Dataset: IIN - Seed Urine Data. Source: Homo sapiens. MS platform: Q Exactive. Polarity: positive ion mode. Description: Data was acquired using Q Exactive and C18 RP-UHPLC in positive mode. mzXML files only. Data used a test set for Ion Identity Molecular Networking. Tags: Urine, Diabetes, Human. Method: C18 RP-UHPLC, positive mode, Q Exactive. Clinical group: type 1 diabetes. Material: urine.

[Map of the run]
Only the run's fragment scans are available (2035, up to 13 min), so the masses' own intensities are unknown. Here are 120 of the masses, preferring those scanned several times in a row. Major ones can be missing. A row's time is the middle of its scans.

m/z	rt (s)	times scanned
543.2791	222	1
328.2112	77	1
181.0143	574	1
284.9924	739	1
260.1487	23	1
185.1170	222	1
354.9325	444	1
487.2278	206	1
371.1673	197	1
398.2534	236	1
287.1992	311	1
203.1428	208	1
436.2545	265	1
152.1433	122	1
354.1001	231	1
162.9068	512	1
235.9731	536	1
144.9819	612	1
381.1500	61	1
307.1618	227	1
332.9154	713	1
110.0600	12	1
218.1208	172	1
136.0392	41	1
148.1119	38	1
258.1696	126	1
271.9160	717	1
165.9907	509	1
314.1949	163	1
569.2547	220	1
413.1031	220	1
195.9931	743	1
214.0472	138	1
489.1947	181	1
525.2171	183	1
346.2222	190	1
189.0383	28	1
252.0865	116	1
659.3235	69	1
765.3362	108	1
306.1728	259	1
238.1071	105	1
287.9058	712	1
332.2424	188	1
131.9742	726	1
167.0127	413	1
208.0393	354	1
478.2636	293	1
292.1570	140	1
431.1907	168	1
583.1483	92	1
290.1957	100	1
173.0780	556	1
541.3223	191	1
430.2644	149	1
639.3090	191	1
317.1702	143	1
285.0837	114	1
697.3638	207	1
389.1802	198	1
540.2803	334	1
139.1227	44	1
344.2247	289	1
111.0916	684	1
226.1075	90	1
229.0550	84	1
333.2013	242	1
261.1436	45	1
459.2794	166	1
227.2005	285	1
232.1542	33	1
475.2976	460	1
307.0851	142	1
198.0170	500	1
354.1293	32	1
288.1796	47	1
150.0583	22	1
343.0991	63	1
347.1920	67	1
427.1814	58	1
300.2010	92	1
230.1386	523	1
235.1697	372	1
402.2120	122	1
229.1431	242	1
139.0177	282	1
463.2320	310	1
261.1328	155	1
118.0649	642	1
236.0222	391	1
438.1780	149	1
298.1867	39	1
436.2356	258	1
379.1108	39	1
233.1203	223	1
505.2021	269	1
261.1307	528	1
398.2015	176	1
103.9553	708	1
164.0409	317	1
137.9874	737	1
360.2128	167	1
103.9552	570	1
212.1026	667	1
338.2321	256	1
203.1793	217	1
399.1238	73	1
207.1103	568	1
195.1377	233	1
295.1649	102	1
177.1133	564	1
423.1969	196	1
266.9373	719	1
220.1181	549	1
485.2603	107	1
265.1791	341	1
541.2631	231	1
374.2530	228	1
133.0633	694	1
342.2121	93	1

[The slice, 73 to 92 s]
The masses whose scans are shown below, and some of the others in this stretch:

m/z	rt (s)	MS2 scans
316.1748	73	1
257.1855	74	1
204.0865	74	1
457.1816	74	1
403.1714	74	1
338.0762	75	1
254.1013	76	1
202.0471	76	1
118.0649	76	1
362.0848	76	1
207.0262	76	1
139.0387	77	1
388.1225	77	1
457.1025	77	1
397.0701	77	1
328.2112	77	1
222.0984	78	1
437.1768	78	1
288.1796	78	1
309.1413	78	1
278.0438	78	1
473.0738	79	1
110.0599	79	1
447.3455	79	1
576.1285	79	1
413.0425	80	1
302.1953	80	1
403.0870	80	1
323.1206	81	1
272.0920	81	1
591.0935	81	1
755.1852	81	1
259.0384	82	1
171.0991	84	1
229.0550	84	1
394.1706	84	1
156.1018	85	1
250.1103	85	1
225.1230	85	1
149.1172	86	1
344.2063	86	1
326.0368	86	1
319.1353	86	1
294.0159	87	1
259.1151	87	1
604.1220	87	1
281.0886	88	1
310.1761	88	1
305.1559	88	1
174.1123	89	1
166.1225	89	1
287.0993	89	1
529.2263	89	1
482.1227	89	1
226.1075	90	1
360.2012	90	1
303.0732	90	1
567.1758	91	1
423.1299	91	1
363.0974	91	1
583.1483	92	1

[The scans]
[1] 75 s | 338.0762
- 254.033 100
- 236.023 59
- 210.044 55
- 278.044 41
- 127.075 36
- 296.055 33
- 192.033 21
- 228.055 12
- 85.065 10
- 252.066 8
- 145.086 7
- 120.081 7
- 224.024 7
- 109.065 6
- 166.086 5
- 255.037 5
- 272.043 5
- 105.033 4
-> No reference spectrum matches. No formula scored well. Low-mass fragments fit 145.086 C7H13O3+, 127.075 C7H11O2+, 120.081 C8H10N+, 109.065 C7H9O+, 85.065 C5H9O+.

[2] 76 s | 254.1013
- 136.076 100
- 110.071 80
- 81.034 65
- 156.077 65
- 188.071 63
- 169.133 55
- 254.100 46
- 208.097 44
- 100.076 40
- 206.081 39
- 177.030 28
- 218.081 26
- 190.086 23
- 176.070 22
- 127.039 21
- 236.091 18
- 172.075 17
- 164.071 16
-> Ion formula probably C12H16NO5+. This scan alone may not settle the call.
Chance of each structure for C12H15NO5 [M+H]+: N-Lactoyl-tyrosine (N-Lac-Tyr), CC(O)C(=O)NC(Cc1ccc(O)cc1)C(=O)O: 14%; other: 86%
Peak formulas, by exact mass: 254.100 C12H16NO5+ (precursor); 236.091 C12H14NO4+ (loss of H2O); 218.081 C12H12NO3+ (loss of 2 H2O); 208.097 C11H14NO3+ (loss of CH2O2); 206.081 C11H12NO3+ (loss of CH4O2); 190.086 C11H12NO2+ (loss of CH2O2 + H2O); 188.071 C11H10NO2+; 176.070 C10H10NO2+ (loss of C2H6O3); 172.075 C11H10NO+; 164.071 C9H10NO2+ (loss of C3H6O3); 136.076 C8H10NO+; 127.039 C6H7O3+; 100.076 C5H10NO+; 81.034 C5H5O+

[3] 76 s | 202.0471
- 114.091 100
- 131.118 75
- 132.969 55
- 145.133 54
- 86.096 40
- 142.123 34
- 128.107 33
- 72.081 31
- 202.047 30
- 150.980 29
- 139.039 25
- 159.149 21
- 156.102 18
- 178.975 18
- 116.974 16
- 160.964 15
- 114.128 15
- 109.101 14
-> Ion formula probably C9H9NNaO3+. Another ion of the same compound would help confirm this. Much of the strong signal is not assigned to this ion.

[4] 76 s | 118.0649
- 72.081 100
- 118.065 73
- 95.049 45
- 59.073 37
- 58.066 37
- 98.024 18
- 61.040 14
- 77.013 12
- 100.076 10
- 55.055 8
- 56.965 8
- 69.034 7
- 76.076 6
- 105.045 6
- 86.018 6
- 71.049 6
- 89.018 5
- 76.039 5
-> Ion formula probably C8H8N+.

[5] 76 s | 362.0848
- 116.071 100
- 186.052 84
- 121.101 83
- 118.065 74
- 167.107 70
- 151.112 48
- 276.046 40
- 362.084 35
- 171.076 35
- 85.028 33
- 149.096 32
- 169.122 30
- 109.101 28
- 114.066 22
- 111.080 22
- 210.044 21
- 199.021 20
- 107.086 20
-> C15H17NNaO8+; most likely C15H17NO8 as [M+Na]+. No structure assigned. This scan alone may not settle the call.
Peak formulas, by exact mass: 362.084 C15H17NNaO8+ (precursor); 199.021 C6H8NaO6+; 186.052 C9H9NNaO2+; 167.107 C10H15O2+; 151.112 C10H15O+; 149.096 C10H13O+; 121.101 C9H13+; 118.065 C8H8N+; 116.071 C5H10NO2+; 111.080 C7H11O+; 109.101 C8H13+; 107.086 C8H11+; 85.028 C4H5O2+

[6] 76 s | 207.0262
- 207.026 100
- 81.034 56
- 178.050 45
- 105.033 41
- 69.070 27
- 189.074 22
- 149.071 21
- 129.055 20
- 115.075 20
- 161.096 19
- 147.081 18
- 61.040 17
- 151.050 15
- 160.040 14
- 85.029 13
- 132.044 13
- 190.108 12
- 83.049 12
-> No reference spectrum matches. No formula scored well. Low-mass fragments fit 85.029 C4H5O2+, 83.049 C5H7O+, 81.034 C5H5O+.

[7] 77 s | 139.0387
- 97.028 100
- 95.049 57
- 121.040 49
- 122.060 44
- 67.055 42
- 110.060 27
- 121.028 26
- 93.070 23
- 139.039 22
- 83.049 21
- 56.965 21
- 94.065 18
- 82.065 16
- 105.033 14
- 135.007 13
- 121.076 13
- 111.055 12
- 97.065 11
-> Ion formula C7H7O3+; adduct and structure open. May be an in-source fragment.
Peak formulas, by exact mass: 139.039 C7H7O3+ (precursor); 121.028 C7H5O2+ (loss of H2O); 97.028 C5H5O2+ (loss of C2H2O); 95.049 C6H7O+ (loss of CO2); 83.049 C5H7O+ (loss of C2O2); 67.055 C5H7+ (loss of C2O3)

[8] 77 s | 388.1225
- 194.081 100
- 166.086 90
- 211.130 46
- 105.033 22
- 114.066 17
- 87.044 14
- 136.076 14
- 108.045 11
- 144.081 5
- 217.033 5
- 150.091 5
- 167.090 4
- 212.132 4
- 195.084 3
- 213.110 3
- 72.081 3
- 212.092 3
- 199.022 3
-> C16H22NO10+; most likely C16H21NO10 as [M+H]+. No structure assigned.
Peak formulas, by exact mass: 217.033 C8H9O7+; 194.081 C10H12NO3+; 166.086 C9H12NO2+; 150.091 C9H12NO+; 144.081 C10H10N+; 136.076 C8H10NO+; 108.045 C6H6NO+; 105.033 C7H5O+; 87.044 C4H7O2+

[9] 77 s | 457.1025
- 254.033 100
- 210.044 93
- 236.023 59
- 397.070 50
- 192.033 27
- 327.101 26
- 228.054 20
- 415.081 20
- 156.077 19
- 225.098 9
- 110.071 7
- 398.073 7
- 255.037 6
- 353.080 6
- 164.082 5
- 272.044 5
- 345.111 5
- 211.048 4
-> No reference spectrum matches. No formula scored well. Low-mass fragments fit 156.077 C6H10N3O2+, 110.071 C5H8N3+.

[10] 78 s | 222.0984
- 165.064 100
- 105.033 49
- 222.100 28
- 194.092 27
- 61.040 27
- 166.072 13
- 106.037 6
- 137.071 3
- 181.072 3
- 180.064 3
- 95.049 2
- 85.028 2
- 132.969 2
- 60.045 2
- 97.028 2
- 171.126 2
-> Ion formula C9H12N5O2+; adduct and structure open. Likely class: Pteridines and derivatives.
Peak formulas, by exact mass: 222.100 C9H12N5O2+ (precursor); 166.072 C6H8N5O+ (loss of C3H4O); 165.064 C6H7N5O+•

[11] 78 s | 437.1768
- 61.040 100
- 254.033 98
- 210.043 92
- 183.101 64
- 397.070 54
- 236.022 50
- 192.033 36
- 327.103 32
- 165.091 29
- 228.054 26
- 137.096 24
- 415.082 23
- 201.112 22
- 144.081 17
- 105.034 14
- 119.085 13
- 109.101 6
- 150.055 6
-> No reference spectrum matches. No formula scored well. Low-mass fragments fit 165.091 C10H13O2+, 144.081 C10H10N+, 137.096 C9H13O+, 119.085 C9H11+, 109.101 C8H13+.

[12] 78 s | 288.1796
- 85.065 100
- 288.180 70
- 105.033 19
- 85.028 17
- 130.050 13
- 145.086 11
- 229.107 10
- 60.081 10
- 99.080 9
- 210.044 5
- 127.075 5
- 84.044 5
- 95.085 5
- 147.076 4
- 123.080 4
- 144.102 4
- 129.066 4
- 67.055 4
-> C14H26NO5+; most likely C14H25NO5 as [M+H]+. No structure assigned.
Chance of each structure for C14H25NO5 [M+H]+: C[N+](C)(C)CC(CC(=O)[O-])OC(=O)CC1CCCCO1 (in silico): 9%; other: 91%
Peak formulas, by exact mass: 288.180 C14H26NO5+ (precursor); 229.107 C11H17O5+ (loss of C3H9N); 145.086 C7H13O3+; 130.050 C5H8NO3+; 127.075 C7H11O2+; 105.033 C7H5O+; 99.080 C6H11O+; 95.085 C7H11+; 85.065 C5H9O+; 85.028 C4H5O2+; 84.044 C4H6NO+; 60.081 C3H10N+

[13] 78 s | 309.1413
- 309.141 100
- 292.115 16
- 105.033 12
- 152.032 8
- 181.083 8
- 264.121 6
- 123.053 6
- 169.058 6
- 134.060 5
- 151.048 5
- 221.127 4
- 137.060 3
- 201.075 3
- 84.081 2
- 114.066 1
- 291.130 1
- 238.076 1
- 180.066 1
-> C13H22N2NaO5+; most likely C13H22N2O5 as [M+Na]+. No structure assigned. Likely class: Carboxylic acids and derivatives.
Peak formulas, by exact mass: 309.141 C13H22N2NaO5+ (precursor); 292.115 C13H19NNaO5+ (loss of NH3); 264.121 C12H19NNaO4+ (loss of CH3NO); 221.127 C10H18N2NaO2+ (loss of C3H4O3); 201.075 C9H13O5+; 181.083 C8H14NaO3+; 180.066 C9H10NO3+; 169.058 C5H10N2NaO3+; 152.032 C5H7NNaO3+; 151.048 C5H8N2NaO2+; 137.060 C8H9O2+; 134.060 C8H8NO+; 123.053 C4H8N2NaO+; 105.033 C7H5O+; 84.081 C5H10N+

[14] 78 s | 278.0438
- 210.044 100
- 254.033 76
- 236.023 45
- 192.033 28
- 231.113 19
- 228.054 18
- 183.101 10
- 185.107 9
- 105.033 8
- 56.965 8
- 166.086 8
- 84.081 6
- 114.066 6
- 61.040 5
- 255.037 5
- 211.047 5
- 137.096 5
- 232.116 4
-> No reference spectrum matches. No formula scored well. Low-mass fragments fit 166.086 C9H12NO2+, 114.066 C4H8N3O+, 84.081 C5H10N+.

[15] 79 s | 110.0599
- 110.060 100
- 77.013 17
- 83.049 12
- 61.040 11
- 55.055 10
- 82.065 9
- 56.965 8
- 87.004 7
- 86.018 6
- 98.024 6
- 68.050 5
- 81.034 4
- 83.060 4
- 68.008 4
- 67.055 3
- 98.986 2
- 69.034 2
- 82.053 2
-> Ion formula C6H8NO+; adduct and structure open.

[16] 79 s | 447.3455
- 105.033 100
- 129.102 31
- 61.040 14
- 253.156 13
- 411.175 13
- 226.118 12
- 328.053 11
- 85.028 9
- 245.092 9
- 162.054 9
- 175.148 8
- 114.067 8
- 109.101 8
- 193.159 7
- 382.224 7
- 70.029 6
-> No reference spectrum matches. No formula scored well. Low-mass fragments fit 129.102 C6H13N2O+, 109.101 C8H13+, 85.028 C4H5O2+, 70.029 C3H4NO+.

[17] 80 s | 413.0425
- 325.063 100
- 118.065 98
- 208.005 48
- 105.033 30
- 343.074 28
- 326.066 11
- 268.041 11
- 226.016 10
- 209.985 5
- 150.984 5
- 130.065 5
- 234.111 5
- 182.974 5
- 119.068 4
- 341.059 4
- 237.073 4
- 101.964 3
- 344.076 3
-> Likely iron adduct ion: FeC18H17N2O6+.

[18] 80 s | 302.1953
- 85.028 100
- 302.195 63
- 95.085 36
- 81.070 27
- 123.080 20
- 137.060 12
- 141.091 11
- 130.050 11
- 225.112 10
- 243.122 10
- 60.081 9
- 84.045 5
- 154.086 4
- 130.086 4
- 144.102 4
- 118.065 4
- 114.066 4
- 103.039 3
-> Level 3: CAR 8:1;O | C15H27NO5 | [M+H]+.
Peak formulas, by exact mass: 302.195 C15H28NO5+ (precursor); 243.122 C12H19O5+ (loss of C3H9N); 225.112 C12H17O4+; 154.086 C8H12NO2+; 141.091 C8H13O2+; 137.060 C8H9O2+; 130.050 C5H8NO3+; 123.080 C8H11O+; 95.085 C7H11+; 85.028 C4H5O2+; 84.045 C4H6NO+; 81.070 C6H9+; 60.081 C3H10N+

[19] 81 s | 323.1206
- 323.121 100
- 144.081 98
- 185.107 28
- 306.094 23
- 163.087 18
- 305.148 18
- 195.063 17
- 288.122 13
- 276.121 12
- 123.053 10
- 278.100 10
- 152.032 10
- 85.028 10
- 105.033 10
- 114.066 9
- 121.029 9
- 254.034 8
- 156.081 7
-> C13H20N2NaO6+; most likely C13H20N2O6 as [M+Na]+. No structure assigned. Likely class: Carboxylic acids and derivatives.
Peak formulas, by exact mass: 323.121 C13H20N2NaO6+ (precursor); 306.094 C13H17NNaO6+ (loss of NH3); 278.100 C12H17NNaO5+ (loss of CH3NO); 195.063 C8H12NaO4+; 185.107 C12H13N2+; 163.087 C9H11N2O+; 156.081 C11H10N+; 152.032 C5H7NNaO3+; 144.081 C10H10N+; 123.053 C4H8N2NaO+; 121.029 C7H5O2+; 105.033 C7H5O+; 85.028 C4H5O2+

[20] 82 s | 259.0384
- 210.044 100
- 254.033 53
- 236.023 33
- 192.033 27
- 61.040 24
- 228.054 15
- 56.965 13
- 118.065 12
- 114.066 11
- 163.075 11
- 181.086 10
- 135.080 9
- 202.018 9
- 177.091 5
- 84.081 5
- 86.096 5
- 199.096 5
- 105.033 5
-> Likely calcium adduct ion: CaC11H11N2O3+.

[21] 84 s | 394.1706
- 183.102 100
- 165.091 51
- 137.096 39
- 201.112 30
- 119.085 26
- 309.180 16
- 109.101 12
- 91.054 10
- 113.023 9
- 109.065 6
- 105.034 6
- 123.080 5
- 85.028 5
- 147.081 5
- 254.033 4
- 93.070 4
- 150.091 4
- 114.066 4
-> C16H28NO10+; most likely C16H24O10 as [M+NH4]+. No structure assigned.
Peak formulas, by exact mass: 201.112 C10H17O4+; 183.102 C10H15O3+; 165.091 C10H13O2+; 150.091 C9H12NO+; 147.081 C10H11O+; 137.096 C9H13O+; 123.080 C8H11O+; 119.085 C9H11+; 113.023 C5H5O3+; 109.101 C8H13+; 109.065 C7H9O+; 105.034 C7H5O+; 93.070 C7H9+; 91.054 C7H7+; 85.028 C4H5O2+

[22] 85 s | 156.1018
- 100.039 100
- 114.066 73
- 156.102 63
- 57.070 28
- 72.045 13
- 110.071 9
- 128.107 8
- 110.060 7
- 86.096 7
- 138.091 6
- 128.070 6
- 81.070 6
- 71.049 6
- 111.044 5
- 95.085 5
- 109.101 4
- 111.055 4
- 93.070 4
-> Ion formula C8H14NO2+; adduct and structure open.
Peak formulas, by exact mass: 156.102 C8H14NO2+ (precursor); 138.091 C8H12NO+ (loss of H2O); 128.107 C7H14NO+ (loss of CO); 128.070 C6H10NO2+ (loss of C2H4); 111.044 C6H7O2+ (loss of C2H7N); 110.060 C6H8NO+ (loss of C2H6O); 100.039 C4H6NO2+ (loss of C4H8); 95.085 C7H11+ (loss of CH3NO2); 86.096 C5H12N+ (loss of C3H2O2); 81.070 C6H9+ (loss of C2H5NO2); 72.045 C3H6NO+ (loss of C5H8O); 71.049 C4H7O+ (loss of C4H7NO); 57.070 C4H9+ (loss of C4H5NO2)

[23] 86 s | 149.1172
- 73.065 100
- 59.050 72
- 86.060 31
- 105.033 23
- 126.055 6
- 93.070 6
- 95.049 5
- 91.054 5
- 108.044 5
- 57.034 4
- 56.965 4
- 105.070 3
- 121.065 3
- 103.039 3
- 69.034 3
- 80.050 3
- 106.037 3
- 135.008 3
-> C7H17O3+; most likely C7H16O3 as [M+H]+. No structure assigned. Likely class: Organooxygen compounds.
Peak formulas, by exact mass: 73.065 C4H9O+ (loss of C3H8O2); 59.050 C3H7O+ (loss of C4H10O2)

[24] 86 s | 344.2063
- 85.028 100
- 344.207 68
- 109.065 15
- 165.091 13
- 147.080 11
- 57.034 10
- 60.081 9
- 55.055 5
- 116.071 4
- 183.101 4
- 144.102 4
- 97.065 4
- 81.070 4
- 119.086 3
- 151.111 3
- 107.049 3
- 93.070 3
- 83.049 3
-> CAR 10:2;O2, C17H29NO6, [M+H]+; acylcarnitine by its class-specific fragments.
Peak formulas, by exact mass: 344.207 C17H30NO6+ (precursor); 165.091 C10H13O2+; 147.080 C10H11O+; 116.071 C5H10NO2+; 109.065 C7H9O+; 85.028 C4H5O2+; 60.081 C3H10N+; 57.034 C3H5O+; 55.055 C4H7+

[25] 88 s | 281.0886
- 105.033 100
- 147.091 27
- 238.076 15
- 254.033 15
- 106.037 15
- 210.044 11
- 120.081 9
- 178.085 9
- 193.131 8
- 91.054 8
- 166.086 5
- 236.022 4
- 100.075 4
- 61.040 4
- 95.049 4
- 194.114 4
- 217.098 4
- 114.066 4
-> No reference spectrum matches. No formula scored well. Low-mass fragments fit 147.091 C9H11N2+, 120.081 C8H10N+, 91.054 C7H7+.

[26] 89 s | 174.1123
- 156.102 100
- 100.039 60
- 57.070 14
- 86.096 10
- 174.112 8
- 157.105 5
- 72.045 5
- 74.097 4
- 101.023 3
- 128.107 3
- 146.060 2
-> C8H16NO3+; most likely C8H15NO3 as [M+H]+. No structure assigned.
Chance of each structure for C8H15NO3 [M+H]+: 4-(butylamino)-4-oxobutanoic acid, CCCCNC(=O)CCC(=O)O: 10%; other: 90%
Peak formulas, by exact mass: 174.112 C8H16NO3+ (precursor); 156.102 C8H14NO2+ (loss of H2O); 100.039 C4H6NO2+ (loss of C4H10O); 86.096 C5H12N+ (loss of C3H4O3); 74.097 C4H12N+; 72.045 C3H6NO+; 57.070 C4H9+

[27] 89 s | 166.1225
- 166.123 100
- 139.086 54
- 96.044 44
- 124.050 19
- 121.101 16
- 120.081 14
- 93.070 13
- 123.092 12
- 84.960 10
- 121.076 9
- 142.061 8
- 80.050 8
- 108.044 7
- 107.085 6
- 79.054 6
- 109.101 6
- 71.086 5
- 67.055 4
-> Ion formula C10H16NO+; adduct and structure open.
Peak formulas, by exact mass: 166.123 C10H16NO+ (precursor); 121.101 C9H13+ (loss of CH3NO); 120.081 C8H10N+ (loss of C2H6O); 109.101 C8H13+ (loss of C2H3NO); 108.044 C6H6NO+ (loss of C4H10); 107.085 C8H11+ (loss of C2H5NO); 96.044 C5H6NO+ (loss of C5H10); 93.070 C7H9+ (loss of C3H7NO); 80.050 C5H6N+ (loss of C5H10O); 79.054 C6H7+ (loss of C4H9NO); 71.086 C5H11+ (loss of C5H5NO); 67.055 C5H7+ (loss of C5H9NO)

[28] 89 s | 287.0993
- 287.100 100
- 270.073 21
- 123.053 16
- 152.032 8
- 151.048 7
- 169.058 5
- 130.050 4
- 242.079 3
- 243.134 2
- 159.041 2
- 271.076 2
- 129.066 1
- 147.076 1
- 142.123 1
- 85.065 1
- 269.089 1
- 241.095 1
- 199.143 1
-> Tentative: Phenylacetylglutamine (C13H16N2O4, [M+Na]+), c1ccc(CC(=O)NC(CCC(N)=O)C(=O)O)cc1, or a close isomer. (Carboxylic acids and derivatives).
Peak formulas, by exact mass: 287.100 C13H16N2NaO4+ (precursor); 270.073 C13H13NNaO4+ (loss of NH3); 169.058 C5H10N2NaO3+; 152.032 C5H7NNaO3+; 151.048 C5H8N2NaO2+; 123.053 C4H8N2NaO+

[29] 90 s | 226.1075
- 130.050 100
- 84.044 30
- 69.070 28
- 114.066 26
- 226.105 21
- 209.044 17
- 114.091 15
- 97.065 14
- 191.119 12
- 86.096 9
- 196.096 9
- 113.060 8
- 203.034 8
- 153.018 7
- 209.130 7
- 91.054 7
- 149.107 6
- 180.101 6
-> Ion formula C11H16NO4+; adduct and structure open. Likely class: Carboxylic acids and derivatives.
Peak formulas, by exact mass: 226.105 C11H16NO4+ (precursor); 196.096 C10H14NO3+ (loss of CH2O); 180.101 C10H14NO2+ (loss of CH2O2); 153.018 C7H5O4+ (loss of C4H11N); 130.050 C5H8NO3+ (loss of C6H8O); 114.091 C6H12NO+; 113.060 C6H9O2+; 97.065 C6H9O+; 91.054 C7H7+; 86.096 C5H12N+; 84.044 C4H6NO+; 69.070 C5H9+

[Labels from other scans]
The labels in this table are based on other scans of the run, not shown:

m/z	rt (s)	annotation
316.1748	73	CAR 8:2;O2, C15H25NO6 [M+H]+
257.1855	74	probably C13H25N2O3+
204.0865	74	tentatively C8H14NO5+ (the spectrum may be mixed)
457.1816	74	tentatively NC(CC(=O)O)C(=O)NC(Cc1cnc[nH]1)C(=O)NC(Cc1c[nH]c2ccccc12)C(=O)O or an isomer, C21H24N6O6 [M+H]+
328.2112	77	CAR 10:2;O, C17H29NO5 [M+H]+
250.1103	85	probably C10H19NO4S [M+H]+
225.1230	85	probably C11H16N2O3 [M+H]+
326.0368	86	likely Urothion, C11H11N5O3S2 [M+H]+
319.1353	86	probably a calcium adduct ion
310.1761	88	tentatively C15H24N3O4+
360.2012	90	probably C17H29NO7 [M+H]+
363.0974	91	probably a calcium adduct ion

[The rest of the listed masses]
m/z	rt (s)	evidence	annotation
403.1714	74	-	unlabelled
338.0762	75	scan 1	unlabelled
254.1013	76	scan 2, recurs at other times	tentatively C12H16NO5+ (perhaps background, or a peak's tail)
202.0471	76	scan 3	tentatively C9H9NNaO3+ (the spectrum may be mixed)
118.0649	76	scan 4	tentatively C8H8N+
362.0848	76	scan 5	probably C15H17NO8 [M+Na]+
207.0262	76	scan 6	unlabelled
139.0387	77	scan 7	C7H7O3+
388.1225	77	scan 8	probably C16H21NO10 [M+H]+
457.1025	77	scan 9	unlabelled
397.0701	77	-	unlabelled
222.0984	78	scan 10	C9H12N5O2+
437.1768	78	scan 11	unlabelled
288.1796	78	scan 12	probably C14H25NO5 [M+H]+
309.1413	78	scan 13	probably C13H22N2O5 [M+Na]+
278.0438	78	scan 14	unlabelled
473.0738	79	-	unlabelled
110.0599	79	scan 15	probably C6H8NO+
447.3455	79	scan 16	unlabelled
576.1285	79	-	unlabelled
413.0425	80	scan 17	probably an iron adduct ion
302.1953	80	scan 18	CAR 8:1;O, C15H27NO5 [M+H]+
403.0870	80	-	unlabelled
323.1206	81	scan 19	probably C13H20N2O6 [M+Na]+
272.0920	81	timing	probably [M+Na]+ of the molecule that gives 250.1103 (C10H19NO4S)
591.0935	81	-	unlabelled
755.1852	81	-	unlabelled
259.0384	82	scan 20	probably a calcium adduct ion
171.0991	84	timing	probably [M+Na]+ of the molecule that gives 149.1172 (C7H16O3)
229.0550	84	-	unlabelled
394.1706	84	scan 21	probably C16H24O10 [M+NH4]+
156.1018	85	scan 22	C8H14NO2+
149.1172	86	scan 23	probably C7H16O3 [M+H]+
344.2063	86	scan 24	CAR 10:2;O2, C17H29NO6 [M+H]+
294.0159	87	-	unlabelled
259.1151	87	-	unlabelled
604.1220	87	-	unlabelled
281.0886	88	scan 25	unlabelled
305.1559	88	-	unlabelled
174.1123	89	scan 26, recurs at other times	probably C8H15NO3 [M+H]+ (perhaps background, or a peak's tail)
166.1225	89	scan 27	C10H16NO+
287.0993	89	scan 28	tentatively Phenylacetylglutamine or an isomer, C13H16N2O4 [M+Na]+
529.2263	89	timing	probably [2M+H]+ of the molecule that gives 287.0993 (tentatively Phenylacetylglutamine or an isomer)
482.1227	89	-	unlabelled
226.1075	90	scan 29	C11H16NO4+
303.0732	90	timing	probably [M+K]+ of the molecule that gives 287.0993 (tentatively Phenylacetylglutamine or an isomer)
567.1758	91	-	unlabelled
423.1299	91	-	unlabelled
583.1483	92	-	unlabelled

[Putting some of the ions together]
- At 85 s, 2 masses probably come from one molecule, C10H19NO4S: 250.1103 [M+H]+ and 272.0920 [M+Na]+.
- At 86 s, 2 masses probably come from one molecule, C7H16O3: 149.1172 [M+H]+ and 171.0991 [M+Na]+.
- At 89 s, 3 masses probably come from one molecule, tentatively Phenylacetylglutamine or an isomer (C13H16N2O4): 287.0993 [M+Na]+, 303.0732 [M+K]+ and 529.2263 [2M+H]+.